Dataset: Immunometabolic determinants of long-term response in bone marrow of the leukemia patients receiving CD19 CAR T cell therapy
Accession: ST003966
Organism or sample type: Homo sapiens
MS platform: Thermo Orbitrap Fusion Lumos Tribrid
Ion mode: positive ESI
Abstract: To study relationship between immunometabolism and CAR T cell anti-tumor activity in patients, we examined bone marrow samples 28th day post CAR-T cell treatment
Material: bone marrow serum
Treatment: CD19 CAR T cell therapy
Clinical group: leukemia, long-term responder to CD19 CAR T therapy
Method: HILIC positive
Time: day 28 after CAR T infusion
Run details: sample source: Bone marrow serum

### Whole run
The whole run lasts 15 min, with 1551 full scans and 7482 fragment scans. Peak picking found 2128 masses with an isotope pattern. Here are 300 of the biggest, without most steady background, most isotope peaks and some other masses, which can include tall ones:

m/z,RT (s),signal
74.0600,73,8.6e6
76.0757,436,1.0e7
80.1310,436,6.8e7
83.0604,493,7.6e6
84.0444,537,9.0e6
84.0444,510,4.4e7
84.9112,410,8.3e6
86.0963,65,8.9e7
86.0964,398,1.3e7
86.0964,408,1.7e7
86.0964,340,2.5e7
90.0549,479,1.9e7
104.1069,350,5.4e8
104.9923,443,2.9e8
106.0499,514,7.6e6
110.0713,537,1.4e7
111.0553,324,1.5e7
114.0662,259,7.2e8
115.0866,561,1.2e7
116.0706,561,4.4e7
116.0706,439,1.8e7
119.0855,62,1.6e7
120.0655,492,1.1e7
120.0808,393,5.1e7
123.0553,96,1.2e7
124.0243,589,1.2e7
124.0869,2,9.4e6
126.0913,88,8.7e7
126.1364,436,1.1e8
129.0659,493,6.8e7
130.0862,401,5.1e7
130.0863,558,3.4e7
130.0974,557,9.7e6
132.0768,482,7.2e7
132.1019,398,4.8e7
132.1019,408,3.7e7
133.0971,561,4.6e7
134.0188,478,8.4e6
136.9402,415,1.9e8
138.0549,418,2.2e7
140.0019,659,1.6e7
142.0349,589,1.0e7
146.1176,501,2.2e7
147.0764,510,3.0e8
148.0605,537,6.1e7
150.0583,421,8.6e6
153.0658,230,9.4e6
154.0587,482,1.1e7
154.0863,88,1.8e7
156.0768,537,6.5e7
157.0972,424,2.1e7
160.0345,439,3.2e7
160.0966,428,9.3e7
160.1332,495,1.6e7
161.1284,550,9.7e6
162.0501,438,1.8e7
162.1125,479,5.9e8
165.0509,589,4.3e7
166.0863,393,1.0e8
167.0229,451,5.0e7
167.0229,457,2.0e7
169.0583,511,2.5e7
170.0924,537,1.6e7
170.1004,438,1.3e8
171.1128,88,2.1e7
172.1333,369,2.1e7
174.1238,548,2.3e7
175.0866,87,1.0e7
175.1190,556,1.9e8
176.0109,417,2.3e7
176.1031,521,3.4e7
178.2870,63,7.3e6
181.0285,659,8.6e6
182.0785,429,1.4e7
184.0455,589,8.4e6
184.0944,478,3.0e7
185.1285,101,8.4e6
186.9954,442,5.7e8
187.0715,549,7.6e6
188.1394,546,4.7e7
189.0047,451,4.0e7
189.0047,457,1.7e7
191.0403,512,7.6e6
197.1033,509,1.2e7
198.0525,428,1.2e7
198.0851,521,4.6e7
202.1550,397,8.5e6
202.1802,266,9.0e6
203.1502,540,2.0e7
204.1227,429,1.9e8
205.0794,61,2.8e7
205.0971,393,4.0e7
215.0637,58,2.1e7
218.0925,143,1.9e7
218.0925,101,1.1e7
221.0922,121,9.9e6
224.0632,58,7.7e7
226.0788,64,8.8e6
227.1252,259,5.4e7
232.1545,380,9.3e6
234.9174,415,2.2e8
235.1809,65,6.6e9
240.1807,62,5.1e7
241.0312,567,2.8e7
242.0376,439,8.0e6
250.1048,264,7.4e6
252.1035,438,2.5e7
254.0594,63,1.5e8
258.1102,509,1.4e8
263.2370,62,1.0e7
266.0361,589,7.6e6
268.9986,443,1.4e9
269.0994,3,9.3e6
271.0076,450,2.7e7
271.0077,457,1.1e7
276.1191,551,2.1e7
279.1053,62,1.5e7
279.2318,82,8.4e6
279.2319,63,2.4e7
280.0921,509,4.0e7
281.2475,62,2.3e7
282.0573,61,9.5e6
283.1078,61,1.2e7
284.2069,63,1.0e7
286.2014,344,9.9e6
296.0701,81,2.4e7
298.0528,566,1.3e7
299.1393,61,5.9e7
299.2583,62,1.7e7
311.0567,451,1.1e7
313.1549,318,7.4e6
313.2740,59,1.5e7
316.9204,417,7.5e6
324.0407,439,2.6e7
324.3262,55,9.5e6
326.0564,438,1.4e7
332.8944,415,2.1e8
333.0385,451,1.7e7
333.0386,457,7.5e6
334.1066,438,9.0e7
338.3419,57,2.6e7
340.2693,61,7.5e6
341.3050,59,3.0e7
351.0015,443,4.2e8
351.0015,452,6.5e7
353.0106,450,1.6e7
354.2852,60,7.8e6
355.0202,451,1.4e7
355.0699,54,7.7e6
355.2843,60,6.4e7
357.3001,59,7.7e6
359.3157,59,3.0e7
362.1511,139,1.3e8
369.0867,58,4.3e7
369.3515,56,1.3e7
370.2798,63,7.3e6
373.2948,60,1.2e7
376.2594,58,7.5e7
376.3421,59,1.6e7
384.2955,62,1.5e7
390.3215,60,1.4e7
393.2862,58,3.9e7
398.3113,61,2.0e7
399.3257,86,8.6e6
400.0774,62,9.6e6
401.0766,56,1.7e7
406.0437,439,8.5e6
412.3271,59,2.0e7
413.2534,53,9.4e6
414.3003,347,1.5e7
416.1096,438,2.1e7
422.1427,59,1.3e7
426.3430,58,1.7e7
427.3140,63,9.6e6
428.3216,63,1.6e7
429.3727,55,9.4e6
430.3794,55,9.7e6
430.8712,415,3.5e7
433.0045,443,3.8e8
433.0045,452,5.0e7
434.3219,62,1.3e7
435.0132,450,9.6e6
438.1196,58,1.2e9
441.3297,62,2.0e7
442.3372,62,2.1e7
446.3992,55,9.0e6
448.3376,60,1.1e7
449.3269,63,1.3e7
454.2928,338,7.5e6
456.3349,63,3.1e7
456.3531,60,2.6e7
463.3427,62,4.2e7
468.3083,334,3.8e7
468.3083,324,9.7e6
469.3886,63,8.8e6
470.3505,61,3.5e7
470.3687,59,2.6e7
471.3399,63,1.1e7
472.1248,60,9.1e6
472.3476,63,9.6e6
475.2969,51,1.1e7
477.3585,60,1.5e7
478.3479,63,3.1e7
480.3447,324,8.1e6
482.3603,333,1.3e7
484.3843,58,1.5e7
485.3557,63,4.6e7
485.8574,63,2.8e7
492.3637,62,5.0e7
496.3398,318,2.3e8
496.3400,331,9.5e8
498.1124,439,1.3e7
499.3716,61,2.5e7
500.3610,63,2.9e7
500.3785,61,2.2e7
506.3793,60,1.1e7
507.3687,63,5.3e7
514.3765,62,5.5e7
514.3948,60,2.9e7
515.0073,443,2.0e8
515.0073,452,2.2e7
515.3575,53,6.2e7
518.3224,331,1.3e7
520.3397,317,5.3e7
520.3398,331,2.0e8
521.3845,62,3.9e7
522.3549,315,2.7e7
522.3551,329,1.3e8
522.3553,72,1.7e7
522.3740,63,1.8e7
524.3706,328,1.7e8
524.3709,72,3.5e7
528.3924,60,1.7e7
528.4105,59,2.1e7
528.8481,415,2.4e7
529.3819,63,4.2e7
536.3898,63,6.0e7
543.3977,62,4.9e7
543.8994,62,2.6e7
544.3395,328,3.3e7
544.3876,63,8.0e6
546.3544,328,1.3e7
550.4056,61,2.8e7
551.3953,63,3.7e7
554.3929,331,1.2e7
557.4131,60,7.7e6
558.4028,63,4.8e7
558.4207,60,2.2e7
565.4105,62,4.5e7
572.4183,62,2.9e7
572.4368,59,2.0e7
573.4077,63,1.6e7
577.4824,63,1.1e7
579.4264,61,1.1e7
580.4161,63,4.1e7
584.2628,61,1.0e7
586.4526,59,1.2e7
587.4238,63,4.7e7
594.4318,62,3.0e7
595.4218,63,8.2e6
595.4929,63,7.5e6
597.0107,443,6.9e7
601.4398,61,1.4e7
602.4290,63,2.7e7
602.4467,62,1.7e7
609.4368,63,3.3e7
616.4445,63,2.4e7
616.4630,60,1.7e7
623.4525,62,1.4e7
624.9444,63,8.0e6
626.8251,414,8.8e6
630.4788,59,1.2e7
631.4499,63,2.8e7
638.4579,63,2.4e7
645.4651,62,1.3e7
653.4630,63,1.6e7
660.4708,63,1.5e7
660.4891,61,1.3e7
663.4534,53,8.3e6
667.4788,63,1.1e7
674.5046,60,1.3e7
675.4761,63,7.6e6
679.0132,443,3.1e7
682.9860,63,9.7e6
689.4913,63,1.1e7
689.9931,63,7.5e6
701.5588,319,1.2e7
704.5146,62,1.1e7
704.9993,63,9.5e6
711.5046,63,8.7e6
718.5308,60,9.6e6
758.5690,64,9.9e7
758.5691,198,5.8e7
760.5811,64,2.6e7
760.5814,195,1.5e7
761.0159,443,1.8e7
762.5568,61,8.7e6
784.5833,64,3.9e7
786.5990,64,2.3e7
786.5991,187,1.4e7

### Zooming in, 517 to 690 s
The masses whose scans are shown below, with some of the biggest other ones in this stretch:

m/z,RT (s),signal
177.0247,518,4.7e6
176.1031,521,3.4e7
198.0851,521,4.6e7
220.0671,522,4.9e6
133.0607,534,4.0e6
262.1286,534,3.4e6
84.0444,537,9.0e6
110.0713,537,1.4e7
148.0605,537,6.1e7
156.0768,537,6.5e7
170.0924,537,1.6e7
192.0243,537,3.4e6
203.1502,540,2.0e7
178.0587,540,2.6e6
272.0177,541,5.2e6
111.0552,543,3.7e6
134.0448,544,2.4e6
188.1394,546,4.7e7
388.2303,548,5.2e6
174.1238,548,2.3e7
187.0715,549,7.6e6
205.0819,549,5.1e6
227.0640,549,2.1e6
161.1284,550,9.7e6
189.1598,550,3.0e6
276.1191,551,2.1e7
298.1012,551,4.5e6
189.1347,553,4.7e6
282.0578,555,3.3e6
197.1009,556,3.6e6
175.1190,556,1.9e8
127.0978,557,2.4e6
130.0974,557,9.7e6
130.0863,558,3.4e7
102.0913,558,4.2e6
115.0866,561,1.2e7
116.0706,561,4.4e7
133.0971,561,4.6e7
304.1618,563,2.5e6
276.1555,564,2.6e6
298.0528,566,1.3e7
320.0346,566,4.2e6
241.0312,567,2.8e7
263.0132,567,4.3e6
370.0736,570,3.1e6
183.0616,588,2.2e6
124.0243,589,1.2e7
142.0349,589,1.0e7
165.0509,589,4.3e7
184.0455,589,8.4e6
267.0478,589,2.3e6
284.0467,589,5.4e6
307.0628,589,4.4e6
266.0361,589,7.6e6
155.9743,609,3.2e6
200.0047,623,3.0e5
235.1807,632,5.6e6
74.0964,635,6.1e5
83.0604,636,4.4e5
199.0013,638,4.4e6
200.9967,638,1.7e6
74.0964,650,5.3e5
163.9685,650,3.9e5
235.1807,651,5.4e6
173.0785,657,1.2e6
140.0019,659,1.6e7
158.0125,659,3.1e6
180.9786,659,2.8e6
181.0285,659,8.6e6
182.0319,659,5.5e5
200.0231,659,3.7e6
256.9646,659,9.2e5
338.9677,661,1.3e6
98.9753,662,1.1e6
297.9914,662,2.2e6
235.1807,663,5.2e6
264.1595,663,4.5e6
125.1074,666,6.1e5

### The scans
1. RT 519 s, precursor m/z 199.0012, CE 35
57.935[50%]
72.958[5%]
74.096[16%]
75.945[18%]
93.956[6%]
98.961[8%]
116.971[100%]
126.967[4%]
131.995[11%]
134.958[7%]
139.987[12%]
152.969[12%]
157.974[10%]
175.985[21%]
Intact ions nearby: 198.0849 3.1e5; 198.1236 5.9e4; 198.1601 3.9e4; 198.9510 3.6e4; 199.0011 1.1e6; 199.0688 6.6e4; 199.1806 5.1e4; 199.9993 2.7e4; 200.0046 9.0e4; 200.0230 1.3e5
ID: Reads as inorganic or metal-containing ion.

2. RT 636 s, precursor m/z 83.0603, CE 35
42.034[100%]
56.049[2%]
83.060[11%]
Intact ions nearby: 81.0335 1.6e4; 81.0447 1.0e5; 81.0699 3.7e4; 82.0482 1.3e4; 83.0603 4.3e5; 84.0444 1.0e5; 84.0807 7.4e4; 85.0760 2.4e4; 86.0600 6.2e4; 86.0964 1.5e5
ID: Ion formula C4H7N2+; adduct and structure open. Possibly formed in the source.
Peaks:
83.060: C4H7N2+ precursor
42.034: C2H4N+

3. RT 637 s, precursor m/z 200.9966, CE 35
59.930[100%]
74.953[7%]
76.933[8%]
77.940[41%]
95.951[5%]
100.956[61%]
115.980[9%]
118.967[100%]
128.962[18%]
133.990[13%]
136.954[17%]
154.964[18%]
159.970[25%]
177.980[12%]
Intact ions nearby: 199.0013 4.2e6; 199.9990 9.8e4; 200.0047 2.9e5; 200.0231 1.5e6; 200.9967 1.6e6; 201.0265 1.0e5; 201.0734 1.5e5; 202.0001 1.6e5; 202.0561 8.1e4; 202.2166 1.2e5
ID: Reads as inorganic or metal-containing ion.

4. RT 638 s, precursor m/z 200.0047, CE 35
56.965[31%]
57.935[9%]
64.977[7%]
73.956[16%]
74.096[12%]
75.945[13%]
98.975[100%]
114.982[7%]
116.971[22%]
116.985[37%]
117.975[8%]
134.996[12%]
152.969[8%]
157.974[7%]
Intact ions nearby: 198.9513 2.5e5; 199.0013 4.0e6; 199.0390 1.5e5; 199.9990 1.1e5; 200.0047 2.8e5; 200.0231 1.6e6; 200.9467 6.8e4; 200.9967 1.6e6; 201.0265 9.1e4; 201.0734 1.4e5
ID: Reads as inorganic or metal-containing ion. The spectrum may be mixed.

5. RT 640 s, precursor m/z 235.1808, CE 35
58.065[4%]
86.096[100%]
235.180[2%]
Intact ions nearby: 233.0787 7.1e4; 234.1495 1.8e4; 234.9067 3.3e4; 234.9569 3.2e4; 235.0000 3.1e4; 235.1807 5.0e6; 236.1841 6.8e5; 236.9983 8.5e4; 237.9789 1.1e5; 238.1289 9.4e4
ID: C14H23N2O+; most likely C14H22N2O as [M+H]+. No structure assigned.
Peaks:
235.180: C14H23N2O+ precursor
86.096: C5H12N+

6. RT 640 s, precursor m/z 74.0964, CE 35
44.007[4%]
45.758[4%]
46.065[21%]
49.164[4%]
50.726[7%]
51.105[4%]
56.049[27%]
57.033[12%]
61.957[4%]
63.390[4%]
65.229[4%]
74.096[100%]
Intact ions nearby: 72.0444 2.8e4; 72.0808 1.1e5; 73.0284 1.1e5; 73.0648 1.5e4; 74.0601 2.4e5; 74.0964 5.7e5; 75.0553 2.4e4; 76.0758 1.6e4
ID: Ion formula C4H12N+; adduct and structure open. This scan alone may not settle the call.

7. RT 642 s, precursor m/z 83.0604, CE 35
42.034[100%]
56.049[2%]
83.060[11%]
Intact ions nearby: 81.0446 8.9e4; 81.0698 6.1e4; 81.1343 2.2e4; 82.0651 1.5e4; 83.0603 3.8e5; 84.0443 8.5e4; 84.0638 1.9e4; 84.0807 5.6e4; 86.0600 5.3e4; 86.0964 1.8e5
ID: Ion formula C4H7N2+; adduct and structure open. Possibly formed in the source.
Peaks:
83.060: C4H7N2+ precursor
42.034: C2H4N+

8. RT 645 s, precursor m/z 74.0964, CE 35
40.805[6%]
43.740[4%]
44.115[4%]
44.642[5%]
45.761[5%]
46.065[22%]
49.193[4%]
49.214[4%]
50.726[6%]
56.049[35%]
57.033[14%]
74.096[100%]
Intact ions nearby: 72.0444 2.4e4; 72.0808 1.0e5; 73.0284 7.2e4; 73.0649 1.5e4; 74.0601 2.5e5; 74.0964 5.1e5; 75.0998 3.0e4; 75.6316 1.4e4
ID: Ion formula C4H12N+; adduct and structure open.

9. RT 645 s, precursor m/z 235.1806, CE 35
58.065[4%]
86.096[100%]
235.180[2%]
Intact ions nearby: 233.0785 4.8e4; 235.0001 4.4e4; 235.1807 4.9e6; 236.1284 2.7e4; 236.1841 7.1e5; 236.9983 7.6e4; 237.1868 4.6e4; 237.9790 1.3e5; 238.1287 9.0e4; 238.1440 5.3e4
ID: C14H23N2O+; most likely C14H22N2O as [M+H]+. No structure assigned.
Peaks:
235.180: C14H23N2O+ precursor
86.096: C5H12N+

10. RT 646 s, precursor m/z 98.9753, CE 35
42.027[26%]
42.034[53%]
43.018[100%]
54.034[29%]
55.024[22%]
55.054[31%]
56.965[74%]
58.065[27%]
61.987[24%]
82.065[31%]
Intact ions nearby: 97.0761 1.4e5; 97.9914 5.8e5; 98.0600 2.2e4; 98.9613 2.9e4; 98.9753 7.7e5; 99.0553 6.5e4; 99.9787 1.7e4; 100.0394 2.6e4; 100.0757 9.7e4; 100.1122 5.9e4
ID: Neutral losses: C2H2O to 56.965.

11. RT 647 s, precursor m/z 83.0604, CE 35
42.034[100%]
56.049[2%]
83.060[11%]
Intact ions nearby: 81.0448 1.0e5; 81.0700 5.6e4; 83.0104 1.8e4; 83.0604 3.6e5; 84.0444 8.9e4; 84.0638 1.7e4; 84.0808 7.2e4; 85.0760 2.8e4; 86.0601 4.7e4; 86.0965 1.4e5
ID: Ion formula C4H7N2+; adduct and structure open.
Peaks:
83.060: C4H7N2+ precursor
42.034: C2H4N+

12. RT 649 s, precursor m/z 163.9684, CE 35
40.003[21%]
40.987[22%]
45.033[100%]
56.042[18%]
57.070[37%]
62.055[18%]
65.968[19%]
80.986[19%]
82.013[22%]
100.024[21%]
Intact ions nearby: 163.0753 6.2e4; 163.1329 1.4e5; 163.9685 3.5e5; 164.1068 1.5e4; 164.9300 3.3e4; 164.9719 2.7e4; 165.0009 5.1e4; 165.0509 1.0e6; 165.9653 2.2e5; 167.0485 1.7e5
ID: No confident match or formula.

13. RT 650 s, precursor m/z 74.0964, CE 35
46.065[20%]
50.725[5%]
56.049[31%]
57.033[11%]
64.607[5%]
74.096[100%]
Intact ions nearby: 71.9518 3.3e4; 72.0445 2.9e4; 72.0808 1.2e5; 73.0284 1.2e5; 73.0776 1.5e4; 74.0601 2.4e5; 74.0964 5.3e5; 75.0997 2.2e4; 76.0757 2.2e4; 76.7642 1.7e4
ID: Ion formula C4H12N+; adduct and structure open.

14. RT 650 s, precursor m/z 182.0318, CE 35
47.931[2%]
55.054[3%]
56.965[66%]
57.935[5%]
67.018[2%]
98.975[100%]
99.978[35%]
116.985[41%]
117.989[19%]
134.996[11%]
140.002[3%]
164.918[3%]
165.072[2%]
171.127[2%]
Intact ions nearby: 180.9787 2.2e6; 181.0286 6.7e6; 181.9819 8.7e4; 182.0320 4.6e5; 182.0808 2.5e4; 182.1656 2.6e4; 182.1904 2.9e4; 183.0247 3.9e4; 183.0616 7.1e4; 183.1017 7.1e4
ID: Reads as inorganic or metal-containing ion.

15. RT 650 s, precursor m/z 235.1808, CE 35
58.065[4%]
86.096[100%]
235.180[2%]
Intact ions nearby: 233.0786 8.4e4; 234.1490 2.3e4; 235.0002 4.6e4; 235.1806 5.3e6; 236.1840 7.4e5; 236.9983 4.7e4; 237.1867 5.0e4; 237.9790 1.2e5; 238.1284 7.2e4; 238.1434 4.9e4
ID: C14H23N2O+; most likely C14H22N2O as [M+H]+. No structure assigned.
Peaks:
235.180: C14H23N2O+ precursor
86.096: C5H12N+
58.065: C3H8N+

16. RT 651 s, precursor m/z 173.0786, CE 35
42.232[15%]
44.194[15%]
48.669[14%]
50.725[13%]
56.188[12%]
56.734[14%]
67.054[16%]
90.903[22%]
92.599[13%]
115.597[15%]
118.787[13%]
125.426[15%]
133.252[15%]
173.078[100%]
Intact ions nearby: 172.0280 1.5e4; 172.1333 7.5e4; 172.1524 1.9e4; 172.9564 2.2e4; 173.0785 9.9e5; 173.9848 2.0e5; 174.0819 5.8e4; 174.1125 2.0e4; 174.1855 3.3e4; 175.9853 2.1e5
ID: Ion formula probably C6H14NaO4+. This scan alone may not settle the call. Much of the strong signal is not assigned to this ion.

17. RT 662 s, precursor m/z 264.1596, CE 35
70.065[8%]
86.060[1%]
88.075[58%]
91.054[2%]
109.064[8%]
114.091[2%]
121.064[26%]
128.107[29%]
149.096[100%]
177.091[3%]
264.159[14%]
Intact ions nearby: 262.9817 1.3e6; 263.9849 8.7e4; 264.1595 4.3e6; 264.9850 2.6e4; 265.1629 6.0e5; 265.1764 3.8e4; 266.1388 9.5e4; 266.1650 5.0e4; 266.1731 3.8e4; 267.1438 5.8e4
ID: Ion formula C15H22NO3+; adduct and structure open. Class: Organooxygen compounds.
Peaks:
264.159: C15H22NO3+ precursor
149.096: C10H13O+
128.107: C7H14NO+
121.064: C8H9O+
109.064: C7H9O+
88.075: C4H10NO+
70.065: C4H8N+

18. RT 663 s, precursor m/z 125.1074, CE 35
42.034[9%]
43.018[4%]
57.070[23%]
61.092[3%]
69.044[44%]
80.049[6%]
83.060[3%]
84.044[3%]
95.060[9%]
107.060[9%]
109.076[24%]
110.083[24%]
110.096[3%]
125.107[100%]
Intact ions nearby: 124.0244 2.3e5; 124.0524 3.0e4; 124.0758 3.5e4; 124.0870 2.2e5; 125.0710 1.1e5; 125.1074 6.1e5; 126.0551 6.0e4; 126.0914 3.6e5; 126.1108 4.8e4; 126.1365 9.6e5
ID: Ion formula C7H13N2+; adduct and structure open.
Peaks:
125.107: C7H13N2+ precursor
109.076: C6H9N2+
95.060: C5H7N2+
83.060: C4H7N2+
80.049: C5H6N+
69.044: C3H5N2+
57.070: C4H9+
42.034: C2H4N+

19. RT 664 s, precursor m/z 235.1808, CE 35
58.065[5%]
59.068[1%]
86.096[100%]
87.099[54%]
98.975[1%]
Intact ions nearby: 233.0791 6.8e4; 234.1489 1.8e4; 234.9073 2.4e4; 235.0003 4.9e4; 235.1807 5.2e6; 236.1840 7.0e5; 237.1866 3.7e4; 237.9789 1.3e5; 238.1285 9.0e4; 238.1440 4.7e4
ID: C14H23N2O+; most likely C14H22N2O as [M+H]+. No structure assigned.
Peaks:
86.096: C5H12N+
58.065: C3H8N+

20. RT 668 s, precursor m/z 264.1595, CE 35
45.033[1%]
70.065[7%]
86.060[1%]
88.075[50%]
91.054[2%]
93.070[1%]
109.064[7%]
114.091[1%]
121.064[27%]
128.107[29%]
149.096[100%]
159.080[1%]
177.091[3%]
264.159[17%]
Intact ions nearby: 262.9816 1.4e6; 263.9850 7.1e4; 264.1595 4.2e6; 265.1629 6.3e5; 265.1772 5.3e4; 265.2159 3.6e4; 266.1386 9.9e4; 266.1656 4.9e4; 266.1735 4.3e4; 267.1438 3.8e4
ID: Ion formula C15H22NO3+; adduct and structure open. Class: Organooxygen compounds.
Peaks:
264.159: C15H22NO3+ precursor
149.096: C10H13O+
128.107: C7H14NO+
121.064: C8H9O+
109.064: C7H9O+
88.075: C4H10NO+
70.065: C4H8N+

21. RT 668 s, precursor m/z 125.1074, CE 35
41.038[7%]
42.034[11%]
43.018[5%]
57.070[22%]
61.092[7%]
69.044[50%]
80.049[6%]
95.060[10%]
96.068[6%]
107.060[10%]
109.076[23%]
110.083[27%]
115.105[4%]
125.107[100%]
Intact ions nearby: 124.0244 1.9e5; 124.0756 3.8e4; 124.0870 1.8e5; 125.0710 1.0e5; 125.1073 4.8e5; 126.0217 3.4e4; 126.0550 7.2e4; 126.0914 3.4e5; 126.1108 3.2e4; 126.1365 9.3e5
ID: Ion formula C7H13N2+; adduct and structure open.
Peaks:
125.107: C7H13N2+ precursor
109.076: C6H9N2+
95.060: C5H7N2+
80.049: C5H6N+
69.044: C3H5N2+
57.070: C4H9+
42.034: C2H4N+
41.038: C3H5+

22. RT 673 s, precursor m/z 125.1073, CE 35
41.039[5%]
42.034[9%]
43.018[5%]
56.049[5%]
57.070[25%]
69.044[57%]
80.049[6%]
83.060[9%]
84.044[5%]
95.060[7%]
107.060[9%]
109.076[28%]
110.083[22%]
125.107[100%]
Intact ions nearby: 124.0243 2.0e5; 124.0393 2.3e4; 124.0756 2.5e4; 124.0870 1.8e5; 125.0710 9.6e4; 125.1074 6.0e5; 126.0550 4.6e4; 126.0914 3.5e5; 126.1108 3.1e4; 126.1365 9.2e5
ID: Ion formula C7H13N2+; adduct and structure open.
Peaks:
125.107: C7H13N2+ precursor
109.076: C6H9N2+
95.060: C5H7N2+
83.060: C4H7N2+
80.049: C5H6N+
69.044: C3H5N2+
57.070: C4H9+
56.049: C3H6N+
42.034: C2H4N+
41.039: C3H5+

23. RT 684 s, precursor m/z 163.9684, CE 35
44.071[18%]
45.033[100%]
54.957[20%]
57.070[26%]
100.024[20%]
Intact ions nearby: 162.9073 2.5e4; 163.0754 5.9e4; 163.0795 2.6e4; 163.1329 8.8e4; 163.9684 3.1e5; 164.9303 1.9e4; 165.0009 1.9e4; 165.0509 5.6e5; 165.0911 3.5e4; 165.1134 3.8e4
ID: Not annotated.

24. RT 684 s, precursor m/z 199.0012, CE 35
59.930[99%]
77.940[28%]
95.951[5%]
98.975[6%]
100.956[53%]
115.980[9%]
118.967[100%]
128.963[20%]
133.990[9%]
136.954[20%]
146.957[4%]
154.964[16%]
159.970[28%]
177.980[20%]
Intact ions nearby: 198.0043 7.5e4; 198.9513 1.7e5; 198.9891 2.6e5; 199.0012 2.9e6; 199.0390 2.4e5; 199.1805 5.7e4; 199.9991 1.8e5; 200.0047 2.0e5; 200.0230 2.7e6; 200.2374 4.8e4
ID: Reads as inorganic or metal-containing ion.

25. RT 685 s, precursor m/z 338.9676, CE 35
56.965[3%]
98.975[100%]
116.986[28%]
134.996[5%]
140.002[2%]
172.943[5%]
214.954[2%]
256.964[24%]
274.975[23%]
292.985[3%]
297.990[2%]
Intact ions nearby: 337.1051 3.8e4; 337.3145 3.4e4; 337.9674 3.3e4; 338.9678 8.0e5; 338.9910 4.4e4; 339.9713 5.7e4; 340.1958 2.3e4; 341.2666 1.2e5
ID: Reads as inorganic or metal-containing ion.

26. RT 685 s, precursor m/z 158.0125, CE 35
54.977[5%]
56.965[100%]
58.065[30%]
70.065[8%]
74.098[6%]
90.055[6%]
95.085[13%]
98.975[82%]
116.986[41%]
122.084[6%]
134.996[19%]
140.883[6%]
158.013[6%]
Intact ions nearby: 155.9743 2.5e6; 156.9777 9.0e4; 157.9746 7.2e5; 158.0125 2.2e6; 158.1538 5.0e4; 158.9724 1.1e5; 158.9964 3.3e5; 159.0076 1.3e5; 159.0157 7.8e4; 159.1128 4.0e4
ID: Reads as inorganic or metal-containing ion.

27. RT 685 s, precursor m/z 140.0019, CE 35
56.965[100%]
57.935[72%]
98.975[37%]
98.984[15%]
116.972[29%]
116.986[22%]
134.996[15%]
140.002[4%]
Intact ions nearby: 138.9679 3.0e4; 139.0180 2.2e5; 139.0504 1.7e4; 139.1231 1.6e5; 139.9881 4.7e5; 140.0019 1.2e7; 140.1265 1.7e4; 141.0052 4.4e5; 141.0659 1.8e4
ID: Reads as inorganic or metal-containing ion.

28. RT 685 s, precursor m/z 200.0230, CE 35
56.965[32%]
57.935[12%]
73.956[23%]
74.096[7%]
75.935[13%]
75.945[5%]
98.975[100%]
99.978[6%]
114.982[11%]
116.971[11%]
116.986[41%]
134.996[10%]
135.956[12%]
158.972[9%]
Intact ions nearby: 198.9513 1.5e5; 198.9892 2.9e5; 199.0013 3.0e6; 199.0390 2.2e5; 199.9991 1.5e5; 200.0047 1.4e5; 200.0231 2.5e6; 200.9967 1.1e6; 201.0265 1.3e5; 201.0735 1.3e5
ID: Reads as inorganic or metal-containing ion.

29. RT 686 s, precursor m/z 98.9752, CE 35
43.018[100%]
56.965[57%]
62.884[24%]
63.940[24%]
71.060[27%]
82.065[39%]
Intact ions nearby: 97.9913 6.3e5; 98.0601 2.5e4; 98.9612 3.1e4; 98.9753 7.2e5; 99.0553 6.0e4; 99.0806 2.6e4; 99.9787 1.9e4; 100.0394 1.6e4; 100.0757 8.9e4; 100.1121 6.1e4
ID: Neutral losses: C2H2O to 56.965.

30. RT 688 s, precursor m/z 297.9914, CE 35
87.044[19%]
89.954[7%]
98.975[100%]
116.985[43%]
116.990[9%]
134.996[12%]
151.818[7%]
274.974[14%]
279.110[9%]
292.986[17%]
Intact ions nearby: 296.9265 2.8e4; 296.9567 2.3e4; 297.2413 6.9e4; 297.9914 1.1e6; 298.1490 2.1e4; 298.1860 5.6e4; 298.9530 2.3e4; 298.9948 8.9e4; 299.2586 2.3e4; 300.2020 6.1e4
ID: Reads as inorganic or metal-containing ion.

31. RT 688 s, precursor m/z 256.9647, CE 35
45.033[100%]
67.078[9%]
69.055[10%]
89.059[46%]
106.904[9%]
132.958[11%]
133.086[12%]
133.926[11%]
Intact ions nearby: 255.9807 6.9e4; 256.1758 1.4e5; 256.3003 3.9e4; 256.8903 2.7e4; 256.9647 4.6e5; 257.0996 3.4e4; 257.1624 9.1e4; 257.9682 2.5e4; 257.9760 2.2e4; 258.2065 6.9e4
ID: By mass alone: 45.033 C2H5O+.

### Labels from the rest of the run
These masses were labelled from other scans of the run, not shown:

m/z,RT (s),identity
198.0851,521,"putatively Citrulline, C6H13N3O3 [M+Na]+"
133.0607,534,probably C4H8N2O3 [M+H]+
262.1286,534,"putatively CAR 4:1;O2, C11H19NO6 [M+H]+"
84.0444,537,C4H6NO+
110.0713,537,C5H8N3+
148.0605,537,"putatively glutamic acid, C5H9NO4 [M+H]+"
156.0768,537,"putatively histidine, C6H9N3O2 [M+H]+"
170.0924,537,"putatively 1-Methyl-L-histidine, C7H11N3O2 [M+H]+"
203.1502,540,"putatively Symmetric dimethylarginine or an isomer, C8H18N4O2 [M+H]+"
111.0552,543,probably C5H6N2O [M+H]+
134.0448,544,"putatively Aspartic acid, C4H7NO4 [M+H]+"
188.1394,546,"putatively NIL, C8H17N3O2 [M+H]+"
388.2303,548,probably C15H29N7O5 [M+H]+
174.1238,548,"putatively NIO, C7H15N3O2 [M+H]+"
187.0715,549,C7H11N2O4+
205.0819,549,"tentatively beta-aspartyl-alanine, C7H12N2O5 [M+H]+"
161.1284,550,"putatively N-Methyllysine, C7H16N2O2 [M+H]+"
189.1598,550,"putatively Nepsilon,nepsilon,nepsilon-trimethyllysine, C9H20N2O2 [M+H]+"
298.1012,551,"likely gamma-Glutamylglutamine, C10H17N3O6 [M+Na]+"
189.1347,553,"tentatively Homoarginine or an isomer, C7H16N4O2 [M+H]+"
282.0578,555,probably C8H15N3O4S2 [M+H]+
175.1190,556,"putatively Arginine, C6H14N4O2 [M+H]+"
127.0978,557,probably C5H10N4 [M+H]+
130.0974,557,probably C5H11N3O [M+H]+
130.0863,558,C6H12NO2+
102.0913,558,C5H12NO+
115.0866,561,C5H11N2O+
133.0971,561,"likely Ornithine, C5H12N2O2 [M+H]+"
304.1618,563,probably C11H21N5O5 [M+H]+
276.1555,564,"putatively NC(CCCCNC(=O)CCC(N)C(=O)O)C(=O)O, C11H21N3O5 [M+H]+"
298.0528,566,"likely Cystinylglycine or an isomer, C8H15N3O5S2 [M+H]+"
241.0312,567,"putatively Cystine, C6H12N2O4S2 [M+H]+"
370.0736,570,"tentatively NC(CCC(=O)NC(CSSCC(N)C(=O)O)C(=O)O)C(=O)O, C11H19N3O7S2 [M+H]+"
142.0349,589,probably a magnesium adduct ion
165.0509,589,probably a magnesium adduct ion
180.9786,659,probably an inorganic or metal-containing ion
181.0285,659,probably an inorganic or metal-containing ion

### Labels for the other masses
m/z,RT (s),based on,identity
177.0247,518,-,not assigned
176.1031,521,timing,probably [M+H]+ of the molecule that gives 198.0851 (putatively Citrulline)
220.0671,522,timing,probably [M+2Na-H]+ of the molecule that gives 198.0851 (putatively Citrulline)
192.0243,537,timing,probably [M+2Na-H]+ of the molecule that gives 148.0605 (putatively glutamic acid)
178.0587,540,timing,probably [M+Na]+ of the molecule that gives 156.0768 (putatively histidine)
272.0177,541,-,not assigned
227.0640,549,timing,probably [M+Na]+ of the molecule that gives 205.0819 (tentatively beta-aspartyl-alanine)
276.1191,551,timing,probably [M+H]+ of the molecule that gives 298.1012 (likely gamma-Glutamylglutamine)
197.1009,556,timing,probably [M+Na]+ of the molecule that gives 175.1190 (putatively Arginine)
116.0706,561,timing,probably [M+H-NH3]+ of the molecule that gives 133.0971 (likely Ornithine)
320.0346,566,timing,probably [M+Na]+ of the molecule that gives 298.0528 (likely Cystinylglycine or an isomer)
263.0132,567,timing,probably [M+Na]+ of the molecule that gives 241.0312 (putatively Cystine)
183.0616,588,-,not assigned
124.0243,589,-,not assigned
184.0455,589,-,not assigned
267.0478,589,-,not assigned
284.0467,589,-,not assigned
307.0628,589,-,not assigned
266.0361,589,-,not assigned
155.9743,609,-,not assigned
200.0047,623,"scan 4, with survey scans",probably an isotope peak of 199.0013
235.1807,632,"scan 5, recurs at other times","probably C14H22N2O [M+H]+ (perhaps background, or a peak's tail)"
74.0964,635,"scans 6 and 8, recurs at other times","probably C4H12N+ (perhaps background, or a peak's tail)"
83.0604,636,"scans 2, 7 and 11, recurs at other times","C4H7N2+ (perhaps background, or a peak's tail)"
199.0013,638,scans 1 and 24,probably an inorganic or metal-containing ion
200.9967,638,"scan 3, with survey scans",probably an isotope peak of 199.0013
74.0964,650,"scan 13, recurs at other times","probably C4H12N+ (perhaps background, or a peak's tail)"
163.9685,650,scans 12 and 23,not assigned
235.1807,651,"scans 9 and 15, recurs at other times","probably C14H22N2O [M+H]+ (perhaps background, or a peak's tail)"
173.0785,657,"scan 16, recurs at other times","tentatively C6H14NaO4+ (the spectrum may be mixed) (perhaps background, or a peak's tail)"
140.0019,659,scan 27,probably an inorganic or metal-containing ion
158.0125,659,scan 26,probably an inorganic or metal-containing ion
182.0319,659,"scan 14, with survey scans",probably an isotope peak of 181.0285
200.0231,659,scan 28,probably an inorganic or metal-containing ion
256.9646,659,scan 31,not assigned
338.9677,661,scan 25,probably an inorganic or metal-containing ion
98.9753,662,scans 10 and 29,not assigned
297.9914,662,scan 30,probably an inorganic or metal-containing ion
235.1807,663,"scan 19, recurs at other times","probably C14H22N2O [M+H]+ (perhaps background, or a peak's tail)"
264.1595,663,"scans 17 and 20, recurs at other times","C15H22NO3+ (perhaps background, or a peak's tail)"
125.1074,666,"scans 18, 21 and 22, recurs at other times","C7H13N2+ (perhaps background, or a peak's tail)"

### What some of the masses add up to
- At 521 s, 3 masses probably come from one molecule, putatively Citrulline (C6H13N3O3): 198.0851 [M+Na]+, 176.1031 [M+H]+ and 220.0671 [M+2Na-H]+.
- At 537 s, 2 masses probably come from one molecule, putatively histidine (C6H9N3O2): 156.0768 [M+H]+ and 178.0587 [M+Na]+.
- At 537 s, 2 masses probably come from one molecule, putatively glutamic acid (C5H9NO4): 148.0605 [M+H]+ and 192.0243 [M+2Na-H]+.
- At 549 s, 2 masses probably come from one molecule, tentatively beta-aspartyl-alanine (C7H12N2O5): 205.0819 [M+H]+ and 227.0640 [M+Na]+.
- At 551 s, 2 masses probably come from one molecule, likely gamma-Glutamylglutamine (C10H17N3O6): 298.1012 [M+Na]+ and 276.1191 [M+H]+.
- At 556 s, 2 masses probably come from one molecule, putatively Arginine (C6H14N4O2): 175.1190 [M+H]+ and 197.1009 [M+Na]+.
- At 561 s, 2 masses probably come from one molecule, likely Ornithine (C5H12N2O2): 133.0971 [M+H]+ and 116.0706 [M+H-NH3]+.
- At 566 s, 2 masses probably come from one molecule, likely Cystinylglycine or an isomer (C8H15N3O5S2): 298.0528 [M+H]+ and 320.0346 [M+Na]+.
- At 567 s, 2 masses probably come from one molecule, putatively Cystine (C6H12N2O4S2): 241.0312 [M+H]+ and 263.0132 [M+Na]+.